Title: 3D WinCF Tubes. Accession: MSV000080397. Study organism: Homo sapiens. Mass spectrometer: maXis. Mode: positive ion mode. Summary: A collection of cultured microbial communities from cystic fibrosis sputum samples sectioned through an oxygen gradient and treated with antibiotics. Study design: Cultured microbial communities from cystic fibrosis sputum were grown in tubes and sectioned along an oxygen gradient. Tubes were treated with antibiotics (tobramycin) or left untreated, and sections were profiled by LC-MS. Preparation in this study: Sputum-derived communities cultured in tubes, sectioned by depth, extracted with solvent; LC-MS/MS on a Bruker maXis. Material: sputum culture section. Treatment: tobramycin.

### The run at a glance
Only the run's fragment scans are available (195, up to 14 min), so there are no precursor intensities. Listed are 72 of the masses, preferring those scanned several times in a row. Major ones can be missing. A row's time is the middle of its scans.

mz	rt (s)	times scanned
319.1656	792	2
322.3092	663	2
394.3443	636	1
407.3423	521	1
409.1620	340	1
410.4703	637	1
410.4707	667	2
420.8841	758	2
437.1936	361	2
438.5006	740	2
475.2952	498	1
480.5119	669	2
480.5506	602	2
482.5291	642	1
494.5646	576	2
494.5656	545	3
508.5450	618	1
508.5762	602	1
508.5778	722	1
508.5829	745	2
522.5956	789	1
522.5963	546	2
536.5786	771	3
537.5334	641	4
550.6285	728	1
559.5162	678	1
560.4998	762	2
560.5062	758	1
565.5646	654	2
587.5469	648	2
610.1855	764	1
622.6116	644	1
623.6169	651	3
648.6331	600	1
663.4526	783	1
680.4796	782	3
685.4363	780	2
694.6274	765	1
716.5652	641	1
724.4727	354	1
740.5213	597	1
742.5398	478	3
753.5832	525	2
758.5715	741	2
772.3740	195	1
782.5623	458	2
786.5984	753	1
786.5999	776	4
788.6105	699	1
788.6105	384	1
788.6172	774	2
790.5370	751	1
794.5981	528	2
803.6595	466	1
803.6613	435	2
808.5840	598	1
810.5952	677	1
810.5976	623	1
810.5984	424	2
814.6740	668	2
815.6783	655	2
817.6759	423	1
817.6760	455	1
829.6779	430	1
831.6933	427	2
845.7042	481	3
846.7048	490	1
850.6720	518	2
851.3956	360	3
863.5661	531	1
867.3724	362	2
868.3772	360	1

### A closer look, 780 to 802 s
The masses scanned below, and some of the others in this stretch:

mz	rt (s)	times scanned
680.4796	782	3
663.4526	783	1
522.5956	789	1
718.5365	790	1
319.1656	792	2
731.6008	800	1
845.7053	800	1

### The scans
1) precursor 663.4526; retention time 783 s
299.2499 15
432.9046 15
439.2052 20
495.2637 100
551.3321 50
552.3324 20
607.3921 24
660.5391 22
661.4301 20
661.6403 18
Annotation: Tentatively Tris(2,4-di-tert-butylphenyl)phosphate, CC(C)(C)c1ccc(OP(=O)(Oc2ccc(C(C)(C)C)cc2C(C)(C)C)Oc2ccc(C(C)(C)C)cc2C(C)(C)C)c(C(C)(C)C)c1 or a related isomer (C42H63O4P, [M+H]+). Much of the strong signal is not assigned to this ion.

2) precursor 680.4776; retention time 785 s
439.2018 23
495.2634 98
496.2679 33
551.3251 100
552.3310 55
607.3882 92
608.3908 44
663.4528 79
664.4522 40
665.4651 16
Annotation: Comes out with scan 1, and together they fit one molecule, C42H63O4P, as [M+H]+ there and [M+NH4]+ here. So this ion is probably C42H67NO4P+.
Assigned peaks: 439.2018 C26H32O4P+; 495.2634 C30H40O4P+; 551.3251 C34H48O4P+; 607.3882 C38H56O4P+; 663.4528 C42H64O4P+; 664.4522 C41H63NO4P+

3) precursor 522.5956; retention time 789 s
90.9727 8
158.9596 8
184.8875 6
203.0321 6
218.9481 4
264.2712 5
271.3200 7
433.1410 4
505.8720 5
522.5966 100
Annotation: Tentative composition C36H76N+. This scan alone may not settle the call.

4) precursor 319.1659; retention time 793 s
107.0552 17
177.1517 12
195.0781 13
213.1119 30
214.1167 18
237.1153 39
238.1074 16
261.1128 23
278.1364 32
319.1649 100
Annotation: Tentative formulas, best first: C17H23N2O4+ 0.17.

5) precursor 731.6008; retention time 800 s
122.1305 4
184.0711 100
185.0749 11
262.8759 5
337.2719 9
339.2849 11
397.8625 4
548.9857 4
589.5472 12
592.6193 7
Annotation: Tentative composition C41H84N2O6P+. Estimated probability 0.68.
Assigned peaks: 337.2719 C21H37O3+

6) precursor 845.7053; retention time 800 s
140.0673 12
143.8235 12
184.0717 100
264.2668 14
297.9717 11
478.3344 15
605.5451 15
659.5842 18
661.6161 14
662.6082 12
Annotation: Tentatively the lipid PC O-40:2 (C48H94NO7P, [M+NH4]+). This scan alone may not settle the call. Estimated probability 0.69.
Assigned peaks: 264.2668 C18H34N+; 662.6082 C42H80NO4+

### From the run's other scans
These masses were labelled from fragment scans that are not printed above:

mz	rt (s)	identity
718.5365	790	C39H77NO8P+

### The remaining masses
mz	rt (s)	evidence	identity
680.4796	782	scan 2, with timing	probably [M+NH4]+ of the molecule that gives 663.4526 (tentatively Tris(2,4-di-tert-butylphenyl)phosphate or an isomer), usually a lab contaminant
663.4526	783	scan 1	tentatively Tris(2,4-di-tert-butylphenyl)phosphate or an isomer, C42H63O4P [M+H]+ (the spectrum may be mixed), usually a lab contaminant
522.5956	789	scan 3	tentatively C36H76N+
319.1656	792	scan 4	unlabelled
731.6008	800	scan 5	tentatively C41H84N2O6P+
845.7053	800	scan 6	tentatively PC O-40:2, C48H94NO7P [M+NH4]+

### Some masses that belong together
- At 783 s, 2 masses probably come from one molecule, tentatively Tris(2,4-di-tert-butylphenyl)phosphate or an isomer (C42H63O4P), usually a lab contaminant: 663.4526 [M+H]+ and 680.4796 [M+NH4]+.